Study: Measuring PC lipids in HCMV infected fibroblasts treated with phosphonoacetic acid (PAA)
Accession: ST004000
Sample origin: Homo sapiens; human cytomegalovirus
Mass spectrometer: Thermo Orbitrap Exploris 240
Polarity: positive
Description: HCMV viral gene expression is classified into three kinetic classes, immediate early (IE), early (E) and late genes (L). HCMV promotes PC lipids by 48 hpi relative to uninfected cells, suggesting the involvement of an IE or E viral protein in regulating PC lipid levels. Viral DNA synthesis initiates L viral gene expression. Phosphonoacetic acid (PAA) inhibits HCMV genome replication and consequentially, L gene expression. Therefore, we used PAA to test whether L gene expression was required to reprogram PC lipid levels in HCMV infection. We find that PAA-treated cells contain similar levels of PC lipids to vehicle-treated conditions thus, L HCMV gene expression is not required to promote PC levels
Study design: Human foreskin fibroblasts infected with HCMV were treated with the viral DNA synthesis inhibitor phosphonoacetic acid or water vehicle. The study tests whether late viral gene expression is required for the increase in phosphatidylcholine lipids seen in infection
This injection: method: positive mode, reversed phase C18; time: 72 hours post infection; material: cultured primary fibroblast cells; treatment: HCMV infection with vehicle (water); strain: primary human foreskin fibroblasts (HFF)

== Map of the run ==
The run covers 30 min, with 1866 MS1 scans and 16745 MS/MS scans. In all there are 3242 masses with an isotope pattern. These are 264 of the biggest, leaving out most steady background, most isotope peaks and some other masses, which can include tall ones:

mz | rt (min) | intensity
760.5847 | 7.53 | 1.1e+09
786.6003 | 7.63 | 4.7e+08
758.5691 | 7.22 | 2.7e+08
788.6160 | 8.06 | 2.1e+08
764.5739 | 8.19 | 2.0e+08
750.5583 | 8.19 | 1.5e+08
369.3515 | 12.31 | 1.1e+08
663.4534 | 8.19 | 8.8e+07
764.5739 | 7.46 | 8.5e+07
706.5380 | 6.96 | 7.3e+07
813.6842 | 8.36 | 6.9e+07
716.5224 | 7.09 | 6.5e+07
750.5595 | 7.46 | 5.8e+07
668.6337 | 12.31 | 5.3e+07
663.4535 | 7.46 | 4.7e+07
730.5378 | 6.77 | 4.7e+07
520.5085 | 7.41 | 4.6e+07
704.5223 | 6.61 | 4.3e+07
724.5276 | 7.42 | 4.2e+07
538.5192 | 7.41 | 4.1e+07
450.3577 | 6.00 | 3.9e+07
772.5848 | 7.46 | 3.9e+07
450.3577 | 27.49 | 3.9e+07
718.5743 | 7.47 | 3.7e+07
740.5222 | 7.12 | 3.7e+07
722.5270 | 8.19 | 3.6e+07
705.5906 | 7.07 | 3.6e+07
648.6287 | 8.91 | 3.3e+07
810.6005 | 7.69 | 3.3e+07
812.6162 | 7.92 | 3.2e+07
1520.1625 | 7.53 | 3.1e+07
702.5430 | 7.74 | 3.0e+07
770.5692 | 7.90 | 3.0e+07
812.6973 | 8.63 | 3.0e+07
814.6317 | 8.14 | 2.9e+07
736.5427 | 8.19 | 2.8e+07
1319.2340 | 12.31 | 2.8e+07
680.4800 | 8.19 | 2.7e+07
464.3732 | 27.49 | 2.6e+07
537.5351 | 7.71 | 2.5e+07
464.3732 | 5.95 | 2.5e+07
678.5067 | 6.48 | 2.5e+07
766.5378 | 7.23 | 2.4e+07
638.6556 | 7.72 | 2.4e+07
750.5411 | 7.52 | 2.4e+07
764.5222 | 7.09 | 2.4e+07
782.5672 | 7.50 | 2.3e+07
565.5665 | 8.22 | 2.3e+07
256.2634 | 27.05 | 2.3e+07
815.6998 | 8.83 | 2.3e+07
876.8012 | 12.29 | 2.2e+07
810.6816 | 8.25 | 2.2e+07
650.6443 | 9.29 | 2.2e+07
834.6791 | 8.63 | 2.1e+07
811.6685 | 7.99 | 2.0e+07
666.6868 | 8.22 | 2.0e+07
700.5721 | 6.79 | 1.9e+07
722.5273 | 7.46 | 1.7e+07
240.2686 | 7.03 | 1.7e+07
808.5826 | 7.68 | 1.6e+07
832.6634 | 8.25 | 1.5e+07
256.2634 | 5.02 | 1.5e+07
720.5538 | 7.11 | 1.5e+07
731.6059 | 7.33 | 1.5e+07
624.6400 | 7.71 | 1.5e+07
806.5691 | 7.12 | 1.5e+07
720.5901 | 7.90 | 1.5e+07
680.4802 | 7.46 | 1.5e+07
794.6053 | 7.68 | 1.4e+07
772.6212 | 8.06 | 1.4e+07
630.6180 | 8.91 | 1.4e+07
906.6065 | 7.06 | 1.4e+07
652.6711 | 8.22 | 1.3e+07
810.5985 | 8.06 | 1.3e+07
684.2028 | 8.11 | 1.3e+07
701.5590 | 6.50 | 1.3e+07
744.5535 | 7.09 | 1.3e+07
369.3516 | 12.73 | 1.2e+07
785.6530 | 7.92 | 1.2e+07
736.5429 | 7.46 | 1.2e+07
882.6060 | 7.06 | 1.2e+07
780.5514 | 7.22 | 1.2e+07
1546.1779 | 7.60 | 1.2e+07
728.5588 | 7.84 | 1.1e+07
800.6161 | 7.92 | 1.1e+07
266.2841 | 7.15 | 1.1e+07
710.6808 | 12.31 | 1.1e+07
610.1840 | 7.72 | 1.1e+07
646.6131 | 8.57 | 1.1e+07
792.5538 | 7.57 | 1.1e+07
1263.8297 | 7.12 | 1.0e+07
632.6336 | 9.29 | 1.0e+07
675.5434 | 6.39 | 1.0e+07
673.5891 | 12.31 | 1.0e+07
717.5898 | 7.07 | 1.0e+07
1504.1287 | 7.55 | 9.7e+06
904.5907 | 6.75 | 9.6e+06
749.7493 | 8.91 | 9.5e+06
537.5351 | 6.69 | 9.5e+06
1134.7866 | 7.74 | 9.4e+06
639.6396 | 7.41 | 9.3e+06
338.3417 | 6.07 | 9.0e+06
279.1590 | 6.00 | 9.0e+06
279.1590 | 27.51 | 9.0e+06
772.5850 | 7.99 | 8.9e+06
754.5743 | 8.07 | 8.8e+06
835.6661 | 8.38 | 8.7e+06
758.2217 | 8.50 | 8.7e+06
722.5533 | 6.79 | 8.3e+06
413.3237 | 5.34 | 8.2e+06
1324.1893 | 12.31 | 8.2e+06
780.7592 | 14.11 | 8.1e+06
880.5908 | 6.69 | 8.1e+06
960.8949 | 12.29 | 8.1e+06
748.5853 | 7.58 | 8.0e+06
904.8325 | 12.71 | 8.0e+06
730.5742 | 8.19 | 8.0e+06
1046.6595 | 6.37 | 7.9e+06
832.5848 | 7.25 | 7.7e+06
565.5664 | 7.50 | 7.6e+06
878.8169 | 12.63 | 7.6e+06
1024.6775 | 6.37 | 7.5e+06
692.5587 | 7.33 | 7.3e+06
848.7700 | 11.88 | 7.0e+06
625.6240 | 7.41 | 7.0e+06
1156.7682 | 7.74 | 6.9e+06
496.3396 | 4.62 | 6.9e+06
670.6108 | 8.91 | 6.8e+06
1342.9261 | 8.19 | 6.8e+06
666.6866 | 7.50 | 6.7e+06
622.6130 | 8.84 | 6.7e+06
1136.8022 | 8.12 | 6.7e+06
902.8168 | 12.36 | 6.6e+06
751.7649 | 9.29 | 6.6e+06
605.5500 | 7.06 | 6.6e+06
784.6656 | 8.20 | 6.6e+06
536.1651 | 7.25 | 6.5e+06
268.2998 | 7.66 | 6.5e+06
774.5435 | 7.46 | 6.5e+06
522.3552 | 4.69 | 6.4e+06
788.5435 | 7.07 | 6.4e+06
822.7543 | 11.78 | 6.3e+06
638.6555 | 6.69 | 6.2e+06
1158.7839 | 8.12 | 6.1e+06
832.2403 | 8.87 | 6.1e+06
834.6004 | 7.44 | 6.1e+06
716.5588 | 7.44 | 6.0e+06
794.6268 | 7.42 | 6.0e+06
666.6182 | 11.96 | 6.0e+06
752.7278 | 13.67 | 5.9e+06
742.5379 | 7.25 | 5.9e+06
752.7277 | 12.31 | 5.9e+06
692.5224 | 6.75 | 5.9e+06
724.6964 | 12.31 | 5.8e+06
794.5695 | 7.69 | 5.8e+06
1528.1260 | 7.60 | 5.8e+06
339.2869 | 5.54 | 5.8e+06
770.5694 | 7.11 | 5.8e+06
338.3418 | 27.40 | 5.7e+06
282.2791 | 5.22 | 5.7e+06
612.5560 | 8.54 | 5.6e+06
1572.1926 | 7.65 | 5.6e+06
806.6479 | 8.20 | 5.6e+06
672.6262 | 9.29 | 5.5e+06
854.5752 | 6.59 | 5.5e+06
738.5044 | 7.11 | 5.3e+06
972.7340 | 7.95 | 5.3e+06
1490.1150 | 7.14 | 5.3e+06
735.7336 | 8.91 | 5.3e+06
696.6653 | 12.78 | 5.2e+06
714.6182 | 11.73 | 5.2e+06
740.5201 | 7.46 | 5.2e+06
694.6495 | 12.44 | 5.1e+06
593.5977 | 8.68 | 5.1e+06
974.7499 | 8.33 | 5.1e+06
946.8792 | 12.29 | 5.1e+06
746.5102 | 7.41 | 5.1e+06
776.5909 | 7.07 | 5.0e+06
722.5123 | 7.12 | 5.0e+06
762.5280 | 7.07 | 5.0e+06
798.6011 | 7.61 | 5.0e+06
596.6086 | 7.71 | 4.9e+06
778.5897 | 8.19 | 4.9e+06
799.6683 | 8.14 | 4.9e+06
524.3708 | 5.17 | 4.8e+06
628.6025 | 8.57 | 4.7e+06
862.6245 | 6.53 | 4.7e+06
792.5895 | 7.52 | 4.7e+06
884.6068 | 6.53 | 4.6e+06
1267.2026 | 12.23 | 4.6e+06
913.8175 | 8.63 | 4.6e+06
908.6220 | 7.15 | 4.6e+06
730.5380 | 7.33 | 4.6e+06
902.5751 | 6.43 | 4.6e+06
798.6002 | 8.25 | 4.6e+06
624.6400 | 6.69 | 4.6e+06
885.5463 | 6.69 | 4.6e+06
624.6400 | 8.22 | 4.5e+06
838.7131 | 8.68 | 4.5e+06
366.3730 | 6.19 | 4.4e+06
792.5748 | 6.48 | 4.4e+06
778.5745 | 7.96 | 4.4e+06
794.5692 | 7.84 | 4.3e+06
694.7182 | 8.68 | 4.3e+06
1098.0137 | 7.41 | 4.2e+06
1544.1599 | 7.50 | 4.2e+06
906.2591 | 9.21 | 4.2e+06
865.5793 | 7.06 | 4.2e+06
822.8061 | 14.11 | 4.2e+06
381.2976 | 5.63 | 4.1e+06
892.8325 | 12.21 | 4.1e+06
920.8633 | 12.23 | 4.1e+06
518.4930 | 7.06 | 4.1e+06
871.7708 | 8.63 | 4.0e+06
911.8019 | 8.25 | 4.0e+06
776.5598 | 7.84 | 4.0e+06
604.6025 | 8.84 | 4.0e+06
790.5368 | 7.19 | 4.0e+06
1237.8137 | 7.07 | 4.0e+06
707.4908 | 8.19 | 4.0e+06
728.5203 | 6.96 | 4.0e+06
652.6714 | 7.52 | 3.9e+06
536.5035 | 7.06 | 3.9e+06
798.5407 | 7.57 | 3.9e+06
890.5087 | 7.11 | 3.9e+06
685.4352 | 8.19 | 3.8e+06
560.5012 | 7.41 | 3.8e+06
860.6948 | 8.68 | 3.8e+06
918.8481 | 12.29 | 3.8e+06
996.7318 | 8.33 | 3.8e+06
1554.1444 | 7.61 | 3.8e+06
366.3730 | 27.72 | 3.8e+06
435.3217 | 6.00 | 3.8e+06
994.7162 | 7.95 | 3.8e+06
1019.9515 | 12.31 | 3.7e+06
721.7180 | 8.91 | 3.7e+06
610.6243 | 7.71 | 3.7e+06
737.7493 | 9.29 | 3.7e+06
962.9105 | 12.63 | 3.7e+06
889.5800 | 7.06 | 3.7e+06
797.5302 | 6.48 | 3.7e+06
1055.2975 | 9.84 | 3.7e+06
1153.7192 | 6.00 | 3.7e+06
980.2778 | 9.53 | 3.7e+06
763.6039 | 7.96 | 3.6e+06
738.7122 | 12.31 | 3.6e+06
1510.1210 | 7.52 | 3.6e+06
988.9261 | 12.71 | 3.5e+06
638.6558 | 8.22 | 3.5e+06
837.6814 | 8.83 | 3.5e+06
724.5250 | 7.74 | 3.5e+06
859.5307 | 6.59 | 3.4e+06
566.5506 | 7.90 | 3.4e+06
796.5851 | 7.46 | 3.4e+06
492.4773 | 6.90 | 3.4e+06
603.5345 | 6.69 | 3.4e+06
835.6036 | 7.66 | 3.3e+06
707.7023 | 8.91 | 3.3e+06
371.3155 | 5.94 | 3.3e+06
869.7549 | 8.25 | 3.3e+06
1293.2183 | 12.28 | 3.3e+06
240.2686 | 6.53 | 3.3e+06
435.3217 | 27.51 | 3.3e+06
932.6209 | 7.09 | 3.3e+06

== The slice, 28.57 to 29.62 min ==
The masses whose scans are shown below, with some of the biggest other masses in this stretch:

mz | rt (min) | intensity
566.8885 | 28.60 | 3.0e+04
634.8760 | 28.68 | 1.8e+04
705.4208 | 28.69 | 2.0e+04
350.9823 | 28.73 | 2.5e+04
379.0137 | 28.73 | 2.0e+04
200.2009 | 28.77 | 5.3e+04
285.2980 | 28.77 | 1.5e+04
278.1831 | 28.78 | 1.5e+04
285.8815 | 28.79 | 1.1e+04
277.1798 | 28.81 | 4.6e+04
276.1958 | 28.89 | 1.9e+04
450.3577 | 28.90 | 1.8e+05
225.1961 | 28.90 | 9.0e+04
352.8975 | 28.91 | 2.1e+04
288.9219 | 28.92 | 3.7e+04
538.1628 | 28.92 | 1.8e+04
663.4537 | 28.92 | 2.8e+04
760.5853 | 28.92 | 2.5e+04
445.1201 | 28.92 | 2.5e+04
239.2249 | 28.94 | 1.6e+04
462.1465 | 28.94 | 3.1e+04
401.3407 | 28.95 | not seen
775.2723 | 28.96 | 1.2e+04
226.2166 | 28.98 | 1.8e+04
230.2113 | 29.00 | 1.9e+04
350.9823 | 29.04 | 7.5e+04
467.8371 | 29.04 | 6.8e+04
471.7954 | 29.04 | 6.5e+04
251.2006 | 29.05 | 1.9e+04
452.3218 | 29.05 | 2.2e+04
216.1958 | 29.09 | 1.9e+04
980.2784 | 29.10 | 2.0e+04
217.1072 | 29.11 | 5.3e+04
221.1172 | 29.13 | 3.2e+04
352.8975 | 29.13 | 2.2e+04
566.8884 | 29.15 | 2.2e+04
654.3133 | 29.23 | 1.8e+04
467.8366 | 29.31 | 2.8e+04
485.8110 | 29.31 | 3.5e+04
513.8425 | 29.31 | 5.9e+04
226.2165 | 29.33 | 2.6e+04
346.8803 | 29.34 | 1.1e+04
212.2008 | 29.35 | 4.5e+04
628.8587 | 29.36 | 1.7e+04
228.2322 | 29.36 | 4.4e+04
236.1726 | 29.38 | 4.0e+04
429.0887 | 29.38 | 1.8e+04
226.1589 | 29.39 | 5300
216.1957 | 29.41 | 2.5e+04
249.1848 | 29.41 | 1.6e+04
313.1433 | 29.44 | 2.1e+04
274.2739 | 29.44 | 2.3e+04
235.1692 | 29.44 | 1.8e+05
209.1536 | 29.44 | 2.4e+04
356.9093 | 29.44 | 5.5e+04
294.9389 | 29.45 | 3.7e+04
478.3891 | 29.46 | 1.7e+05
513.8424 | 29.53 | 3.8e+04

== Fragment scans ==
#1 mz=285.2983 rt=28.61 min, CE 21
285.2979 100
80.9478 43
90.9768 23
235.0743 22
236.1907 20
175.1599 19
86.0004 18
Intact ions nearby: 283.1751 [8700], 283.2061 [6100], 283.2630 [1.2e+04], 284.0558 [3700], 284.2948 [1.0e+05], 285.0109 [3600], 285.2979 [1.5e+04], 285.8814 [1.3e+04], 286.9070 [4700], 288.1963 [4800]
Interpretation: Ion formula probably C18H38NO+. What was isolated is the M+1 isotope of that ion. The spectrum may be mixed.

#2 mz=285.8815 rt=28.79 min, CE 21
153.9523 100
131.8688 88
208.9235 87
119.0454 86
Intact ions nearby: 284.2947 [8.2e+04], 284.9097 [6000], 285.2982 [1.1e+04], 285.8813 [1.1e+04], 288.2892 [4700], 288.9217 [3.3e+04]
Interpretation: Likely inorganic or metal-containing ion. The spectrum may be mixed.

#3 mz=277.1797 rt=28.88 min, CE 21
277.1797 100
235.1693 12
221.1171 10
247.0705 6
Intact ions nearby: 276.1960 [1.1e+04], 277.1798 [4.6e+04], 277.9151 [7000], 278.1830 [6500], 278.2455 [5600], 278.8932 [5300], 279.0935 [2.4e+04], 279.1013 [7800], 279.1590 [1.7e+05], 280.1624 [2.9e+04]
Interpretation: Ion formula C17H25O3+; adduct and structure open.
Peak formulas, by exact mass: 277.1797 = C17H25O3+ (precursor); 235.1693 = C15H23O2+ (loss of C2H2O); 221.1171 = C13H17O3+ (loss of C4H8)

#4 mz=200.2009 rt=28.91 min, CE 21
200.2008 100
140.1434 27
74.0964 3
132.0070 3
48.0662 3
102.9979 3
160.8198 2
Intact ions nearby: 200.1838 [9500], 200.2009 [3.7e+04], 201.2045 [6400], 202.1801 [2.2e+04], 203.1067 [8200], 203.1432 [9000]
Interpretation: Ion formula C12H26NO+; adduct and structure open.
Peak formulas, by exact mass: 200.2008 = C12H26NO+ (precursor); 140.1434 = C9H18N+ (loss of C3H8O); 74.0964 = C4H12N+

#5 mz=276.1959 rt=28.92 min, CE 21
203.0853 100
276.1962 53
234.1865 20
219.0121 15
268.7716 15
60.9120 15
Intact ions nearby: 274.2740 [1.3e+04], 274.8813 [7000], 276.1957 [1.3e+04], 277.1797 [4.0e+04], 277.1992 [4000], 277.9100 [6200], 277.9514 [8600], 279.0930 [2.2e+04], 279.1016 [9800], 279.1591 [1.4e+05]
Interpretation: Ion formula probably C17H26NO2+. This scan alone may not settle the call. Much of the strong signal is not assigned to this ion.

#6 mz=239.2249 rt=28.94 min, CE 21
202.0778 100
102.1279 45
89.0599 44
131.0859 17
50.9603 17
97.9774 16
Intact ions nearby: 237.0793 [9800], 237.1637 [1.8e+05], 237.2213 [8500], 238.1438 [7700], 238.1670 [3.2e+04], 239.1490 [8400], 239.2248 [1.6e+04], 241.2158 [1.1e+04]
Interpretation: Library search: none. No confident formula.

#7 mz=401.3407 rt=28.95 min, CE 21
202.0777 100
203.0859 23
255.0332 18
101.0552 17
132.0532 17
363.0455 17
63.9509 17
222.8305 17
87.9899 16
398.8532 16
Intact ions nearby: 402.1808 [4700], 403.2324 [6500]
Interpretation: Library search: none. Ranked ion formulas (unconfirmed): C27H45O2+ 0.20.

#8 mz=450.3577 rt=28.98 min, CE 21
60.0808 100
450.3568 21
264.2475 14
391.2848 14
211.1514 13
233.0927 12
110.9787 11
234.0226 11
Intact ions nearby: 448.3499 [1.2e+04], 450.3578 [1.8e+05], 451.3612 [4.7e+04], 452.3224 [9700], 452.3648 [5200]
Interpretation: Ion formula probably C27H48NO4+.
Peak formulas, by exact mass: 450.3568 = C27H48NO4+ (precursor); 391.2848 = C24H39O4+ (loss of C3H9N); 60.0808 = C3H10N+

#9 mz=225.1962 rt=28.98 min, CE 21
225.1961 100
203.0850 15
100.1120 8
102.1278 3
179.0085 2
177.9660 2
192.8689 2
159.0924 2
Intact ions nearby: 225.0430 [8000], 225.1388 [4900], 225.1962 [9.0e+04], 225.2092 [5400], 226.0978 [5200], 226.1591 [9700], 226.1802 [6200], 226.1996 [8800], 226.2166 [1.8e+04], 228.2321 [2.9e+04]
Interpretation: Ion formula C13H25N2O+; adduct and structure open. This scan alone may not settle the call.

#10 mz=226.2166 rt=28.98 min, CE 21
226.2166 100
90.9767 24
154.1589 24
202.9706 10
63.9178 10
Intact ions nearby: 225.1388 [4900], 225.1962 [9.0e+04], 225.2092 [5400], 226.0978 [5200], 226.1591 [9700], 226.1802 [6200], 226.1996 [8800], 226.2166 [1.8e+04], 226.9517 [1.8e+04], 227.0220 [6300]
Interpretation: Ion formula probably C14H28NO+. This scan alone may not settle the call. The spectrum may be mixed.

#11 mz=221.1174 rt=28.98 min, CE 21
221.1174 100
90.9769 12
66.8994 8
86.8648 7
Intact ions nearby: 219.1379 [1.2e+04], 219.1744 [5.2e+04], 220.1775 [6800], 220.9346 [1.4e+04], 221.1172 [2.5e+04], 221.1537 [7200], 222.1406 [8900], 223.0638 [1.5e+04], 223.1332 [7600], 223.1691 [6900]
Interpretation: Ion formula probably C13H17O3+. Possibly formed in the source.

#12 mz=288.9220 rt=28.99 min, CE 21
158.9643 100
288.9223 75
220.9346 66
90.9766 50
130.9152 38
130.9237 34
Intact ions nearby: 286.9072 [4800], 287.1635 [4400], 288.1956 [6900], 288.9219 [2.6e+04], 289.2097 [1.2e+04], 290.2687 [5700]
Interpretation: Likely inorganic or metal-containing ion.

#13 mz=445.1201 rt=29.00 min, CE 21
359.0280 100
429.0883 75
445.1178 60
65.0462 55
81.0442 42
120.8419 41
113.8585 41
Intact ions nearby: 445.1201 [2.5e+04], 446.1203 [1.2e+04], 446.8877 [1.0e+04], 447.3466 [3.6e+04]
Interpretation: Likely siloxane background ion. This scan alone may not settle the call.

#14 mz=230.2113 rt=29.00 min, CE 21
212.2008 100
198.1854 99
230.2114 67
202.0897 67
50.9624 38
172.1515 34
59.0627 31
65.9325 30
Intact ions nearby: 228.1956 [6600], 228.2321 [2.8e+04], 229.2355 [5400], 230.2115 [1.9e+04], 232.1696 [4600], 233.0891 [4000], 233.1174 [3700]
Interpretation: Ion formula C13H28NO2+; adduct and structure open. This scan alone may not settle the call.

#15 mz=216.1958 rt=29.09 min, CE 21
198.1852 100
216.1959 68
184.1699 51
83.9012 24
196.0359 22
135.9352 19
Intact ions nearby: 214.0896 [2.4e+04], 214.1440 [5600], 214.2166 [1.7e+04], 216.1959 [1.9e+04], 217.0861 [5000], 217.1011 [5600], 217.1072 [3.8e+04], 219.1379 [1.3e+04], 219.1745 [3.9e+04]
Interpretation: Ion formula C12H26NO2+; adduct and structure open.
Peak formulas, by exact mass: 216.1959 = C12H26NO2+ (precursor); 198.1852 = C12H24NO+ (loss of H2O); 184.1699 = C11H22NO+ (loss of CH4O)

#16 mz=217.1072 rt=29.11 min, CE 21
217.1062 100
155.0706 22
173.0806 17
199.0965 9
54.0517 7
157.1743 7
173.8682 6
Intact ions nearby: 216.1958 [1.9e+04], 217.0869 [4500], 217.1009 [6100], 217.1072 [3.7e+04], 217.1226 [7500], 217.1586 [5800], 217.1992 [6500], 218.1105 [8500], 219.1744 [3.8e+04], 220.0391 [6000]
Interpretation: C10H17O5+ fits the precursor's mass; [M+H]+ of C10H16O5. Structure not assigned.
Peak formulas, by exact mass: 217.1062 = C10H17O5+ (precursor); 199.0965 = C10H15O4+ (loss of H2O); 173.0806 = C8H13O4+ (loss of C2H4O); 155.0706 = C8H11O3+ (loss of C2H6O2)

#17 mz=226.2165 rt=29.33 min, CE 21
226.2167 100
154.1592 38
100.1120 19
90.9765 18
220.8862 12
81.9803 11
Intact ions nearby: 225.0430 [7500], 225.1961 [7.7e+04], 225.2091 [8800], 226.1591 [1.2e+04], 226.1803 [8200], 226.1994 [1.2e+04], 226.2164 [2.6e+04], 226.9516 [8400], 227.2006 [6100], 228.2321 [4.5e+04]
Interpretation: Ion formula C14H28NO+; adduct and structure open.
Peak formulas, by exact mass: 226.2167 = C14H28NO+ (precursor); 154.1592 = C10H20N+ (loss of C4H8O); 100.1120 = C6H14N+

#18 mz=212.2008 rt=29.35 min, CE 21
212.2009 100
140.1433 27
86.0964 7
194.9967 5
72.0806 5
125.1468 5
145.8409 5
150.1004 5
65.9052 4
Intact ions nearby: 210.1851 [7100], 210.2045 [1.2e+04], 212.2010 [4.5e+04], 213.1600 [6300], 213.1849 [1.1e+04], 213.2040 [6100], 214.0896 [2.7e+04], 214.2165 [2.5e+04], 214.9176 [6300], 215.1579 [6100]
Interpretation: Ion formula C13H26NO+; adduct and structure open.
Peak formulas, by exact mass: 212.2009 = C13H26NO+ (precursor); 140.1433 = C9H18N+ (loss of C4H8O); 86.0964 = C5H12N+; 72.0806 = C4H10N+

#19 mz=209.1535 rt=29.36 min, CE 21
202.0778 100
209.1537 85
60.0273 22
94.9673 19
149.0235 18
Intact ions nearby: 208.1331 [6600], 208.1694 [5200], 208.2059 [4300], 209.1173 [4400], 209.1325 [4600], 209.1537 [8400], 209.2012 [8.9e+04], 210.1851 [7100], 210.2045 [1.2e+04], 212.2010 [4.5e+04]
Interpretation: Ion formula probably C13H21O2+. The spectrum may be mixed.

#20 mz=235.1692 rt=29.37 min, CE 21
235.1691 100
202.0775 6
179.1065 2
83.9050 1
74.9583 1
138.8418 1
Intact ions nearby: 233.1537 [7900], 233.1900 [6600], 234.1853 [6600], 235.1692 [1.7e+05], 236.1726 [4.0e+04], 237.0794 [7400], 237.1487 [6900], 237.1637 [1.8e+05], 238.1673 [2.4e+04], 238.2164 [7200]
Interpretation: Ion formula probably C15H23O2+. This scan alone may not settle the call.

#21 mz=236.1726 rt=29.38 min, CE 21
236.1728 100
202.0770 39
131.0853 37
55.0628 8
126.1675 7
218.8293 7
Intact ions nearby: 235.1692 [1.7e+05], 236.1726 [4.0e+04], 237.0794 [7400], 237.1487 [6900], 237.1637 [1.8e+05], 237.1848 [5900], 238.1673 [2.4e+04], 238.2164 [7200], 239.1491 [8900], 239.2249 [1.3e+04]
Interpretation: Ion formula probably C15H23O2+. What was isolated is the M+1 isotope of that ion.

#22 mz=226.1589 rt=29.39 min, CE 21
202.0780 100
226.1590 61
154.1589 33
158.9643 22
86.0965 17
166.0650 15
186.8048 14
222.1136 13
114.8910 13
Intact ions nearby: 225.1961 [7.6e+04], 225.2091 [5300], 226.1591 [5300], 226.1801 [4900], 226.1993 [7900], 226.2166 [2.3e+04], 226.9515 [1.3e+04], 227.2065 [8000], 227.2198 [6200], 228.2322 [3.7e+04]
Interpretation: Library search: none. No confident formula. The spectrum may be mixed.

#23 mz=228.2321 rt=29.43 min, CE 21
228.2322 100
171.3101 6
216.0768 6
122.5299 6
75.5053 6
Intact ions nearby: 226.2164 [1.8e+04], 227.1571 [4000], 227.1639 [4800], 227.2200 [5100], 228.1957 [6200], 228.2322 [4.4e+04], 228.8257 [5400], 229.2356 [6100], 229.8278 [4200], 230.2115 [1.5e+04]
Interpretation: Ion formula C14H30NO+; adduct and structure open. This scan alone may not settle the call.

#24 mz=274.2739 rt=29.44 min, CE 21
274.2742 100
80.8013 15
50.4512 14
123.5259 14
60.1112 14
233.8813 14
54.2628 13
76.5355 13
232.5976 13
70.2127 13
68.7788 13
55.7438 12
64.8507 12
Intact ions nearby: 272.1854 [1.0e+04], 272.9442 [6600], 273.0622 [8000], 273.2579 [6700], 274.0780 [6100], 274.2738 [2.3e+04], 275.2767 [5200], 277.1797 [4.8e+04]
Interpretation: Ion formula probably C16H36NO2+. This scan alone may not settle the call. Much of the strong signal is not assigned to this ion.

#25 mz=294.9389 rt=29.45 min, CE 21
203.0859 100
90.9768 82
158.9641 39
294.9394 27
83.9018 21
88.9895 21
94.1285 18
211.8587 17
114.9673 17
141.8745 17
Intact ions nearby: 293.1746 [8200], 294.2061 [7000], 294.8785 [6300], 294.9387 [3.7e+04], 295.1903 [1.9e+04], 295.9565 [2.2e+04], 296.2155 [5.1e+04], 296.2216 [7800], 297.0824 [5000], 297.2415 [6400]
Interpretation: Likely salt cluster ion.

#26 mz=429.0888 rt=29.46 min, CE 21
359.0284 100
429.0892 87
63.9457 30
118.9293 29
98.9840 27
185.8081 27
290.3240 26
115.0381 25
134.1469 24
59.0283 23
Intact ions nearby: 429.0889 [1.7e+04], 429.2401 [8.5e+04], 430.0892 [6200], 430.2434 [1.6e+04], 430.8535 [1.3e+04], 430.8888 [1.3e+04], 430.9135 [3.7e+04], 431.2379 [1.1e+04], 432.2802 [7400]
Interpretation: Likely siloxane background ion. This scan alone may not settle the call. The spectrum may be mixed.

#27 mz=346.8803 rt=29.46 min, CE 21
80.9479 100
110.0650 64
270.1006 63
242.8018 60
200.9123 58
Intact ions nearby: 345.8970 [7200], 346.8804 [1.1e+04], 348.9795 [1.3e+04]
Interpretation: Likely inorganic or metal-containing ion.

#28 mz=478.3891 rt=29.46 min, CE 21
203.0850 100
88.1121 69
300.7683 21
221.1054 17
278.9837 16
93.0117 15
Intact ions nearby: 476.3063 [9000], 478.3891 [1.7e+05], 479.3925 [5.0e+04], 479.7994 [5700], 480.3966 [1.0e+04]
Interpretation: Ion formula probably C29H52NO4+.

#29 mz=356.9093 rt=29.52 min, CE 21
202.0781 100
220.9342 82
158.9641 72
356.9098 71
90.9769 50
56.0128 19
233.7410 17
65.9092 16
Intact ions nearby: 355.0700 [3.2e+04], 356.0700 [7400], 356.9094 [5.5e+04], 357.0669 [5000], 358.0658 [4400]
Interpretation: Likely inorganic or metal-containing ion.

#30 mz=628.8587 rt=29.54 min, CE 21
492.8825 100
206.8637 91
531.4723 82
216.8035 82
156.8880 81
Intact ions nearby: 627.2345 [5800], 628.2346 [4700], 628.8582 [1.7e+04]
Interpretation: Likely inorganic or metal-containing ion.

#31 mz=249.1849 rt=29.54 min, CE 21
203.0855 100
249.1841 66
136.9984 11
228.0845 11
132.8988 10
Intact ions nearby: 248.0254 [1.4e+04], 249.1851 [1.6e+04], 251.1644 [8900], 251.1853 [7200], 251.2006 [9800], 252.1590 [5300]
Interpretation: Ion formula probably C16H25O2+. Much of the strong signal is not assigned to this ion.

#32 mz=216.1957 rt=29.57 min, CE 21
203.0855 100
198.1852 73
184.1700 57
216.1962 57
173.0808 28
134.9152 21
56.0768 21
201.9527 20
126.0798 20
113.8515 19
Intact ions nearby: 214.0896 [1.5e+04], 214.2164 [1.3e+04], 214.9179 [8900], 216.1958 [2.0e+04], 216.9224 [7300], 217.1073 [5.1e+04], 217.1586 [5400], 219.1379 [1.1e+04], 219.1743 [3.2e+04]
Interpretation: C12H26NO2+; most likely C12H25NO2 as [M+H]+. No structure assigned. Much of the strong signal is not assigned to this ion.

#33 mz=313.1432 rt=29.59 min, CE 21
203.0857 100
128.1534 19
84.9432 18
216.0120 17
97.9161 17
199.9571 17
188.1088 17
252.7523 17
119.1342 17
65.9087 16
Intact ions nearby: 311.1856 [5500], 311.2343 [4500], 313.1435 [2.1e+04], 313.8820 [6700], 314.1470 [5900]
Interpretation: Ion formula probably C19H21O4+. This scan alone may not settle the call. Much of the strong signal is not assigned to this ion.

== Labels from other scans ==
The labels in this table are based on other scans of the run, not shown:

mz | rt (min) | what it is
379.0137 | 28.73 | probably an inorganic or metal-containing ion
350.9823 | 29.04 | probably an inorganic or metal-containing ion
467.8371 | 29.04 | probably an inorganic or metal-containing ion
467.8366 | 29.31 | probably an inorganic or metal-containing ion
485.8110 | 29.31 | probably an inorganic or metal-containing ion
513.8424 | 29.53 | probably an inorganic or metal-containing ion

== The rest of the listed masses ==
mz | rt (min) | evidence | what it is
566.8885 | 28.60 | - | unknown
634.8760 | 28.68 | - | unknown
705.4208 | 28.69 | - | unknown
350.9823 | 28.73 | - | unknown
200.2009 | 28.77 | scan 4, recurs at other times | C12H26NO+ (perhaps background, or a peak's tail)
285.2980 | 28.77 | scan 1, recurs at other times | perhaps an isotope peak of C18H38NO+ (perhaps background, or a peak's tail)
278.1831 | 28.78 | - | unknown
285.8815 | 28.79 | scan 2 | probably an inorganic or metal-containing ion
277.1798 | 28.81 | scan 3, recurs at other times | C17H25O3+ (perhaps background, or a peak's tail)
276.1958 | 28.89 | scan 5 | tentatively C17H26NO2+ (the spectrum may be mixed)
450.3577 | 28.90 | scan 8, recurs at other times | tentatively C27H48NO4+ (perhaps background, or a peak's tail)
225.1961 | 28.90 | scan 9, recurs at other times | probably C13H25N2O+ (perhaps background, or a peak's tail)
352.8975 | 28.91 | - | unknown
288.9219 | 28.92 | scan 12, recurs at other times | probably an inorganic or metal-containing ion (perhaps background, or a peak's tail)
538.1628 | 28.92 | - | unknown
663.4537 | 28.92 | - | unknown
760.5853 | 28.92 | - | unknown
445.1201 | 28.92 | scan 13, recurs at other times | probably a siloxane background ion (perhaps background, or a peak's tail)
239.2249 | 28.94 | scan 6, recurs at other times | unknown (perhaps background, or a peak's tail)
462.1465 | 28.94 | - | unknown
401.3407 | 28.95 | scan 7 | unknown
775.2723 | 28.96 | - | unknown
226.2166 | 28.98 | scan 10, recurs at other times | tentatively C14H28NO+ (the spectrum may be mixed) (perhaps background, or a peak's tail)
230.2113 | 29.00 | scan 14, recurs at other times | probably C13H28NO2+ (perhaps background, or a peak's tail)
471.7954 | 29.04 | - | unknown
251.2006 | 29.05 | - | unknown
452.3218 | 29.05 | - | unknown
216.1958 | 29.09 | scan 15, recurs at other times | C12H26NO2+ (perhaps background, or a peak's tail)
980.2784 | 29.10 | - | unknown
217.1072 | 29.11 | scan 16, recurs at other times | probably C10H16O5 [M+H]+ (perhaps background, or a peak's tail)
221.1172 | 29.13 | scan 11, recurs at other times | tentatively C13H17O3+ (perhaps background, or a peak's tail)
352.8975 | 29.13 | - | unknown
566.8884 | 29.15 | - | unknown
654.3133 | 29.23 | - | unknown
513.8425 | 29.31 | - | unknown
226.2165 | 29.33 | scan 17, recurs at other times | C14H28NO+ (perhaps background, or a peak's tail)
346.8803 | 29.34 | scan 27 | probably an inorganic or metal-containing ion
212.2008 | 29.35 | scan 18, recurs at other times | C13H26NO+ (perhaps background, or a peak's tail)
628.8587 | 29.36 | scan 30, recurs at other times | probably an inorganic or metal-containing ion (perhaps background, or a peak's tail)
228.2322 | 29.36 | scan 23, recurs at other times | probably C14H30NO+ (perhaps background, or a peak's tail)
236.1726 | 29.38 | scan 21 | perhaps an isotope peak of C15H23O2+
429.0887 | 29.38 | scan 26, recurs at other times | probably a siloxane background ion (perhaps background, or a peak's tail)
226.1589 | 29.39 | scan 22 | unknown
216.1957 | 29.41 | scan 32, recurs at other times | probably C12H25NO2 [M+H]+ (the spectrum may be mixed) (perhaps background, or a peak's tail)
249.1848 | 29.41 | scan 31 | tentatively C16H25O2+ (the spectrum may be mixed)
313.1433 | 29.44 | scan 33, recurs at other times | tentatively C19H21O4+ (the spectrum may be mixed) (perhaps background, or a peak's tail)
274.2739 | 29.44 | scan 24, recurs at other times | tentatively C16H36NO2+ (the spectrum may be mixed) (perhaps background, or a peak's tail)
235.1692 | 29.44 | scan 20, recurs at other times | tentatively C15H23O2+ (perhaps background, or a peak's tail)
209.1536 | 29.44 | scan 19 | tentatively C13H21O2+ (the spectrum may be mixed)
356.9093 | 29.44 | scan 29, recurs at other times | probably an inorganic or metal-containing ion (perhaps background, or a peak's tail)
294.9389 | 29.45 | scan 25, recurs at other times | probably a salt cluster ion (perhaps background, or a peak's tail)
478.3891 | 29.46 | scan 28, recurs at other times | tentatively C29H52NO4+ (perhaps background, or a peak's tail)